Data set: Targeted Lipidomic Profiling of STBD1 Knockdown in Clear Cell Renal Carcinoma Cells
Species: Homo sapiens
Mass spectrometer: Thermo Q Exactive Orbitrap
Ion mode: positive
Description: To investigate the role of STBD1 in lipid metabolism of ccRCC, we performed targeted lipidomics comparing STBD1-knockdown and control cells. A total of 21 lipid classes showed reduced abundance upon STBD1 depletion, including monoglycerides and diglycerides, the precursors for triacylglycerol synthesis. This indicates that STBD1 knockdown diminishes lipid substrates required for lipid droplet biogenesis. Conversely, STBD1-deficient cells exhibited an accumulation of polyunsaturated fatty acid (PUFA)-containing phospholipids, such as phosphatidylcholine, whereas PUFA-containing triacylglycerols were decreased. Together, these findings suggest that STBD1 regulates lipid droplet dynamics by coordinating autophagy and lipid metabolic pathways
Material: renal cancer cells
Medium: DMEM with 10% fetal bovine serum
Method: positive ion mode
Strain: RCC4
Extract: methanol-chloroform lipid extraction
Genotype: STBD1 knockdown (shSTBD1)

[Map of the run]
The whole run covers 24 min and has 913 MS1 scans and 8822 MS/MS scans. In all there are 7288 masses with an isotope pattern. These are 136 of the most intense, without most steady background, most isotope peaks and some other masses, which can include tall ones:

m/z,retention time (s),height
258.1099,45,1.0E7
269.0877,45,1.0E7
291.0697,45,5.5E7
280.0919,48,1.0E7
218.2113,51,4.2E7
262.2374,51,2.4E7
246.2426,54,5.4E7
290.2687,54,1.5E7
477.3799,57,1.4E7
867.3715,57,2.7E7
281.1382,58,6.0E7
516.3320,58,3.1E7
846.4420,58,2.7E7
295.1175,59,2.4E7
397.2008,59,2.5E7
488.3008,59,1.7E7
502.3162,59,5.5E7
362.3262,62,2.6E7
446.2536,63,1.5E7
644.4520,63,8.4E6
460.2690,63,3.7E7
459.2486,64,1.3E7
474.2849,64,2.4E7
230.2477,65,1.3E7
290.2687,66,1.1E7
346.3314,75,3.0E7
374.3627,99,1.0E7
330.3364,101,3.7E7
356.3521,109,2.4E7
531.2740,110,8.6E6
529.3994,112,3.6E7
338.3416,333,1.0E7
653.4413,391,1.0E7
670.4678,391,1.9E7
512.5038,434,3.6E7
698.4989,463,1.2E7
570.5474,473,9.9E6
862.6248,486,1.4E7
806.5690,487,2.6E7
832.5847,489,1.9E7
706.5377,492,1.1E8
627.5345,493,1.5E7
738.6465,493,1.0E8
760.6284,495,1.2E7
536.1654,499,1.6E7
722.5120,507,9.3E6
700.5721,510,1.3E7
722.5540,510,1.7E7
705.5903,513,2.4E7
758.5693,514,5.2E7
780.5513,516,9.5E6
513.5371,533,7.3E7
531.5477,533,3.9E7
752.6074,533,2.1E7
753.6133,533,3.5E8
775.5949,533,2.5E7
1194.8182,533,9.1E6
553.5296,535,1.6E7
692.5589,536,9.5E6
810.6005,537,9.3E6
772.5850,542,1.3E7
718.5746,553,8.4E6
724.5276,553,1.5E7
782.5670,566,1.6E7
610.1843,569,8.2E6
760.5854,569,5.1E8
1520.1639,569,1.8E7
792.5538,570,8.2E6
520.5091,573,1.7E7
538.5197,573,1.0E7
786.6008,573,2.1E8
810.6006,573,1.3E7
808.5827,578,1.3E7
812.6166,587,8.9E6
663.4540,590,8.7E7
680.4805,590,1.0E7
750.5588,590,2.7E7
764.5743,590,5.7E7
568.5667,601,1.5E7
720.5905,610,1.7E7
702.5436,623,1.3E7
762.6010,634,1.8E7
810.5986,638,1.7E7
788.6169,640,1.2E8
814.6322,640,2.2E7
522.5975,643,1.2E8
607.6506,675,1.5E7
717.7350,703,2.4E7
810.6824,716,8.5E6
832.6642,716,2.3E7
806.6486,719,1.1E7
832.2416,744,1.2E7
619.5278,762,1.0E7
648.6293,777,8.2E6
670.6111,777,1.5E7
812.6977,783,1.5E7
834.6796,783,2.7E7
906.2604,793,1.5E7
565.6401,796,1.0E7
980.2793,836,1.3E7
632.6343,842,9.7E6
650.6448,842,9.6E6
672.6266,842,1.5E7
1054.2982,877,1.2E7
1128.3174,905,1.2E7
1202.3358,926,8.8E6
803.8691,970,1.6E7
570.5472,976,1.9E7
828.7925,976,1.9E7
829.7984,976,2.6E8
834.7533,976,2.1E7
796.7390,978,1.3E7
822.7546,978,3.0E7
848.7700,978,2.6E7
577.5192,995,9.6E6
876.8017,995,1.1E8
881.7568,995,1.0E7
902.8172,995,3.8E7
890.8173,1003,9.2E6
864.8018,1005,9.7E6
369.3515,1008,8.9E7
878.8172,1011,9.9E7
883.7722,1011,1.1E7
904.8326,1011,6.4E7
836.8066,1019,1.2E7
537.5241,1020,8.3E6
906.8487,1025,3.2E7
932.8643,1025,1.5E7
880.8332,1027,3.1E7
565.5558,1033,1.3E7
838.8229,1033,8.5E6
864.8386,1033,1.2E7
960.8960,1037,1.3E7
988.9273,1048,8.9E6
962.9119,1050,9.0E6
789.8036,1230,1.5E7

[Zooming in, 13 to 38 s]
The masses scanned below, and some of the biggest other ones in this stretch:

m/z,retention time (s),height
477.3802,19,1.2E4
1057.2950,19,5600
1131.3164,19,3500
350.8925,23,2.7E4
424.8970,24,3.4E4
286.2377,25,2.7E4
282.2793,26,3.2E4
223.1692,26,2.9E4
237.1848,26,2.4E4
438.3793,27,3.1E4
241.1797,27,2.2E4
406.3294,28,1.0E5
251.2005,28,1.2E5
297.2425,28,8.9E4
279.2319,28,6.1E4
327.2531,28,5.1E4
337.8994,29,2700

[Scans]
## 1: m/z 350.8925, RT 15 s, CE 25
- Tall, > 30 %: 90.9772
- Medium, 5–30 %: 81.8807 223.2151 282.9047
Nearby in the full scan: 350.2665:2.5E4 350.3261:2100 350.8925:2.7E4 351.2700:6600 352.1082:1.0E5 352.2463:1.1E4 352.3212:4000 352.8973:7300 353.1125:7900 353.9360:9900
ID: Likely inorganic or metal-containing ion.

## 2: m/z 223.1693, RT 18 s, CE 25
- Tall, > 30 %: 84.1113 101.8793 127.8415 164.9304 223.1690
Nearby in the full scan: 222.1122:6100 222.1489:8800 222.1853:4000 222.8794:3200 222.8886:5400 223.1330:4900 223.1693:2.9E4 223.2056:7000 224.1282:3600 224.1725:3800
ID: Ion formula C14H23O2+; adduct and structure open. A better scan would help confirm this.

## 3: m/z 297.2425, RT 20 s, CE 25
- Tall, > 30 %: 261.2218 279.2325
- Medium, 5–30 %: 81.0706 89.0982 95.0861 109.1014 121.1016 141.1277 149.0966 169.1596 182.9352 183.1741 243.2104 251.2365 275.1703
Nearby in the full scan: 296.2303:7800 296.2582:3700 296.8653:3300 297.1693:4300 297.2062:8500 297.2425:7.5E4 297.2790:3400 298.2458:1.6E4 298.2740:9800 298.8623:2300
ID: Ion formula C18H33O3+; adduct and structure open.
Peak assignments: 279.2325 C18H31O2+ (loss of H2O) | 261.2218 C18H29O+ (loss of 2 H2O) | 169.1596 C11H21O+ | 149.0966 C10H13O+ | 141.1277 C9H17O+ | 121.1016 C9H13+ | 109.1014 C8H13+ | 95.0861 C7H11+ | 81.0706 C6H9+

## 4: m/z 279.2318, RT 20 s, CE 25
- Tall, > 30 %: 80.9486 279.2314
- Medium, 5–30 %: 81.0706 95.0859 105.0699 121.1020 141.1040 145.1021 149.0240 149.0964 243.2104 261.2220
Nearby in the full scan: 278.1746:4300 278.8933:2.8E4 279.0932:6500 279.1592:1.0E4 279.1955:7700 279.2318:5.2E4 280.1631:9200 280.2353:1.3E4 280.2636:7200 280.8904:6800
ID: Small ions: 149.0964 C10H13O+, 121.1020 C9H13+, 105.0699 C8H9+, 95.0859 C7H11+, 81.0706 C6H9+. The spectrum may be mixed.

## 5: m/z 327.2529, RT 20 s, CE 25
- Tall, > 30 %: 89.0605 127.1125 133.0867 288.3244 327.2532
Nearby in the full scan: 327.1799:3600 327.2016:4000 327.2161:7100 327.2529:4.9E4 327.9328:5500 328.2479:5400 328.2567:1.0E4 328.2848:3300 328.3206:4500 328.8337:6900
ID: Ion formula probably C19H35O4+.
Ranked candidates for C19H34O4 [M+H]+: 2-O-prop-2-enyl 1-O-tetradecyl oxalate, C=CCOC(=O)C(=O)OCCCCCCCCCCCCCC, p=14% | something else, p=86%
Peak assignments: 327.2532 C19H35O4+ precursor | 127.1125 C8H15O+

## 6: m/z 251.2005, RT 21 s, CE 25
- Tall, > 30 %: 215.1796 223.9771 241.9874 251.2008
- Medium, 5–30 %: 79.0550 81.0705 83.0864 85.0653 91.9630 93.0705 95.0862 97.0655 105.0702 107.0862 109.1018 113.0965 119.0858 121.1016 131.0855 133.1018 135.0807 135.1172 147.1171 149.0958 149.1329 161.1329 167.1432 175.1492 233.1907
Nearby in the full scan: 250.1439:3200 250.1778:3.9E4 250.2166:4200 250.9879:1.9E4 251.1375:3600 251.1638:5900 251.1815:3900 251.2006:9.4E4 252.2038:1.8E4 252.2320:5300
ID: Ion formula C16H27O2+; adduct and structure open.
Peak assignments: 251.2008 C16H27O2+ precursor | 233.1907 C16H25O+ (loss of H2O) | 215.1796 C16H23+ (loss of 2 H2O) | 175.1492 C13H19+ (loss of C3H8O2) | 167.1432 C11H19O+ (loss of C5H8O) | 161.1329 C12H17+ (loss of C4H10O2) | 149.1329 C11H17+ | 149.0958 C10H13O+ | 147.1171 C11H15+ | 135.1172 C10H15+ | 135.0807 C9H11O+ | 133.1018 C10H13+ | 131.0855 C10H11+ | 121.1016 C9H13+ | 119.0858 C9H11+ | 113.0965 C7H13O+ | 109.1018 C8H13+ | 107.0862 C8H11+ | 105.0702 C8H9+ | 97.0655 C6H9O+ | 95.0862 C7H11+ | 93.0705 C7H9+ | 85.0653 C5H9O+ | 83.0864 C6H11+ | 81.0705 C6H9+ | 79.0550 C6H7+

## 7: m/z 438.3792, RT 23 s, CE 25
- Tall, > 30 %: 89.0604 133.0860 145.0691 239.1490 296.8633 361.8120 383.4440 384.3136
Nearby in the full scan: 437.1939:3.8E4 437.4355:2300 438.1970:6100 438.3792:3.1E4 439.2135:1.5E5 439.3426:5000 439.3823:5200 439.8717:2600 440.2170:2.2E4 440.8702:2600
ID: Ion formula probably C23H52NO6+.

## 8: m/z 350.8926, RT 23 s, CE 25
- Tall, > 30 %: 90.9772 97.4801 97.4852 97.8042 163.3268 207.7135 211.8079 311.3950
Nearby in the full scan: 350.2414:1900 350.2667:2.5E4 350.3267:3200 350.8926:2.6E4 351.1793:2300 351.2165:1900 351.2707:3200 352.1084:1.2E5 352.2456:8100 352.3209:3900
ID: Likely inorganic or metal-containing ion. A better scan would help confirm this.

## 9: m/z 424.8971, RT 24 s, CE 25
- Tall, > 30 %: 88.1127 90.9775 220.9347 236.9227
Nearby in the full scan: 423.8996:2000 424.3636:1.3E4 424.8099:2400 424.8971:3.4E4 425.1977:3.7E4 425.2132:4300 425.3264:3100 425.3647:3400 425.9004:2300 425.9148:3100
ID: Likely inorganic or metal-containing ion. The spectrum may be mixed.

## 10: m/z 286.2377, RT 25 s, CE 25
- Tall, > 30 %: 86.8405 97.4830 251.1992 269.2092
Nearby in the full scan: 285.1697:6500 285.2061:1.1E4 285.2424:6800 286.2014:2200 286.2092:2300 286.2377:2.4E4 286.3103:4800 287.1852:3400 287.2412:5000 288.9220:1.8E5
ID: Ion formula C16H32NO3+; adduct and structure open. A better scan would help confirm this.

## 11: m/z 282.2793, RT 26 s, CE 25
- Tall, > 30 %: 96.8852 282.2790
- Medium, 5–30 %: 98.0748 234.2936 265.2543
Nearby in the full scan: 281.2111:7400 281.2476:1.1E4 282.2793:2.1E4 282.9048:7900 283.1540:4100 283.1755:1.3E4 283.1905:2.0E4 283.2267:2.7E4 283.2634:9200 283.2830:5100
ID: Ion formula probably C18H36NO+.

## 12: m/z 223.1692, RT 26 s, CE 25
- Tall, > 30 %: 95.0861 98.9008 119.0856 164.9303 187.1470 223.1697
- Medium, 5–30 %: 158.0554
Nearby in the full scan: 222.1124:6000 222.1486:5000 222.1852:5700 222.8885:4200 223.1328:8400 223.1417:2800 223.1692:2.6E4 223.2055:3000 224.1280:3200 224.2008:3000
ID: Ion formula C14H23O2+; adduct and structure open. A better scan would help confirm this.

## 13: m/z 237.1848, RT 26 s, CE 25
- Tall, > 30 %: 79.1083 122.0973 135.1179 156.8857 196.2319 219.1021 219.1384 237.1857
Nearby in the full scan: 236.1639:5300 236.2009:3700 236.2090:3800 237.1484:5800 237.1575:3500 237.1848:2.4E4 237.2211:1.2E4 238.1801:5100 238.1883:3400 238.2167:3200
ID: Ion formula C15H25O2+; adduct and structure open. A better scan would help confirm this. Much of the strong signal is not assigned to this ion. The spectrum may be mixed.

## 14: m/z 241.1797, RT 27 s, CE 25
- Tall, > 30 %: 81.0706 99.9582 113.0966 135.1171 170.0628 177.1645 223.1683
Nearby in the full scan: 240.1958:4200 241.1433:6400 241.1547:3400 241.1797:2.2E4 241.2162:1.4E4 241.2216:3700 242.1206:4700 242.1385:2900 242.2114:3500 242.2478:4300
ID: Ion formula probably C14H25O3+. The spectrum may be mixed.
Peak assignments: 177.1645 C13H21+ (loss of CH2O2 + H2O) | 135.1171 C10H15+ | 113.0966 C7H13O+ | 81.0706 C6H9+

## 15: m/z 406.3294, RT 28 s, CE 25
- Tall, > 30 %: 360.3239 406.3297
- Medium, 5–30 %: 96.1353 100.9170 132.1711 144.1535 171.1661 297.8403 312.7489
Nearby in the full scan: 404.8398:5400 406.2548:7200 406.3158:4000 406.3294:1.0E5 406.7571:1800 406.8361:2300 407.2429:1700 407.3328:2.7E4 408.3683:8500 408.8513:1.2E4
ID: Ion formula probably C23H45NNaO3+.

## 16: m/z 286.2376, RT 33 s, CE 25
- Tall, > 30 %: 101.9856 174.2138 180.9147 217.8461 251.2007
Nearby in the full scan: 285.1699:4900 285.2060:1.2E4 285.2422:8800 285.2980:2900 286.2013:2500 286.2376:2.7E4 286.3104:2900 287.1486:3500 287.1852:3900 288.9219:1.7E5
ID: Ion formula probably C16H32NO3+. Much of the strong signal is not assigned to this ion.

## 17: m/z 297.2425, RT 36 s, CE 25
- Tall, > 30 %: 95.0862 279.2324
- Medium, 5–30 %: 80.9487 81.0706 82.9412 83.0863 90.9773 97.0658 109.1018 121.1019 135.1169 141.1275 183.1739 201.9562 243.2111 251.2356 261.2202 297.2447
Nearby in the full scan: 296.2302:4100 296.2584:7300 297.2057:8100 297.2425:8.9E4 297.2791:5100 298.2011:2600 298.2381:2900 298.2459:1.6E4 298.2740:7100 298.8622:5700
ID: Ion formula C18H33O3+; adduct and structure open.
Peak assignments: 297.2447 C18H33O3+ precursor | 279.2324 C18H31O2+ (loss of H2O) | 243.2111 C18H27+ (loss of 3 H2O) | 141.1275 C9H17O+ | 135.1169 C10H15+ | 121.1019 C9H13+ | 109.1018 C8H13+ | 97.0658 C6H9O+ | 95.0862 C7H11+ | 83.0863 C6H11+ | 81.0706 C6H9+

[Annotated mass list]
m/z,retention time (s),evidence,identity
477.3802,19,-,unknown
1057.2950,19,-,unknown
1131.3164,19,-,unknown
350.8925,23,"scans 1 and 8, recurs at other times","probably an inorganic or metal-containing ion (perhaps background, or a peak's tail)"
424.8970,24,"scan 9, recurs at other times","probably an inorganic or metal-containing ion (perhaps background, or a peak's tail)"
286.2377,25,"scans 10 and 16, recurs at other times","probably C16H32NO3+ (perhaps background, or a peak's tail)"
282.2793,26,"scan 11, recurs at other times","tentatively C18H36NO+ (perhaps background, or a peak's tail)"
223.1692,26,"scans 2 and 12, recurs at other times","probably C14H23O2+ (perhaps background, or a peak's tail)"
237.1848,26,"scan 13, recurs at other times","probably C15H25O2+ (the spectrum may be mixed) (perhaps background, or a peak's tail)"
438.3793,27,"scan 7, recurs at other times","tentatively C23H52NO6+ (perhaps background, or a peak's tail)"
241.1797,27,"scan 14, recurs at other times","tentatively C14H25O3+ (the spectrum may be mixed) (perhaps background, or a peak's tail)"
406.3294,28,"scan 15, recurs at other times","tentatively C23H45NNaO3+ (perhaps background, or a peak's tail)"
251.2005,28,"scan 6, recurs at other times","C16H27O2+ (perhaps background, or a peak's tail)"
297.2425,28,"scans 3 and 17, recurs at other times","C18H33O3+ (perhaps background, or a peak's tail)"
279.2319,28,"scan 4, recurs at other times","unknown (perhaps background, or a peak's tail)"
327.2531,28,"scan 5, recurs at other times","tentatively C19H35O4+ (perhaps background, or a peak's tail)"
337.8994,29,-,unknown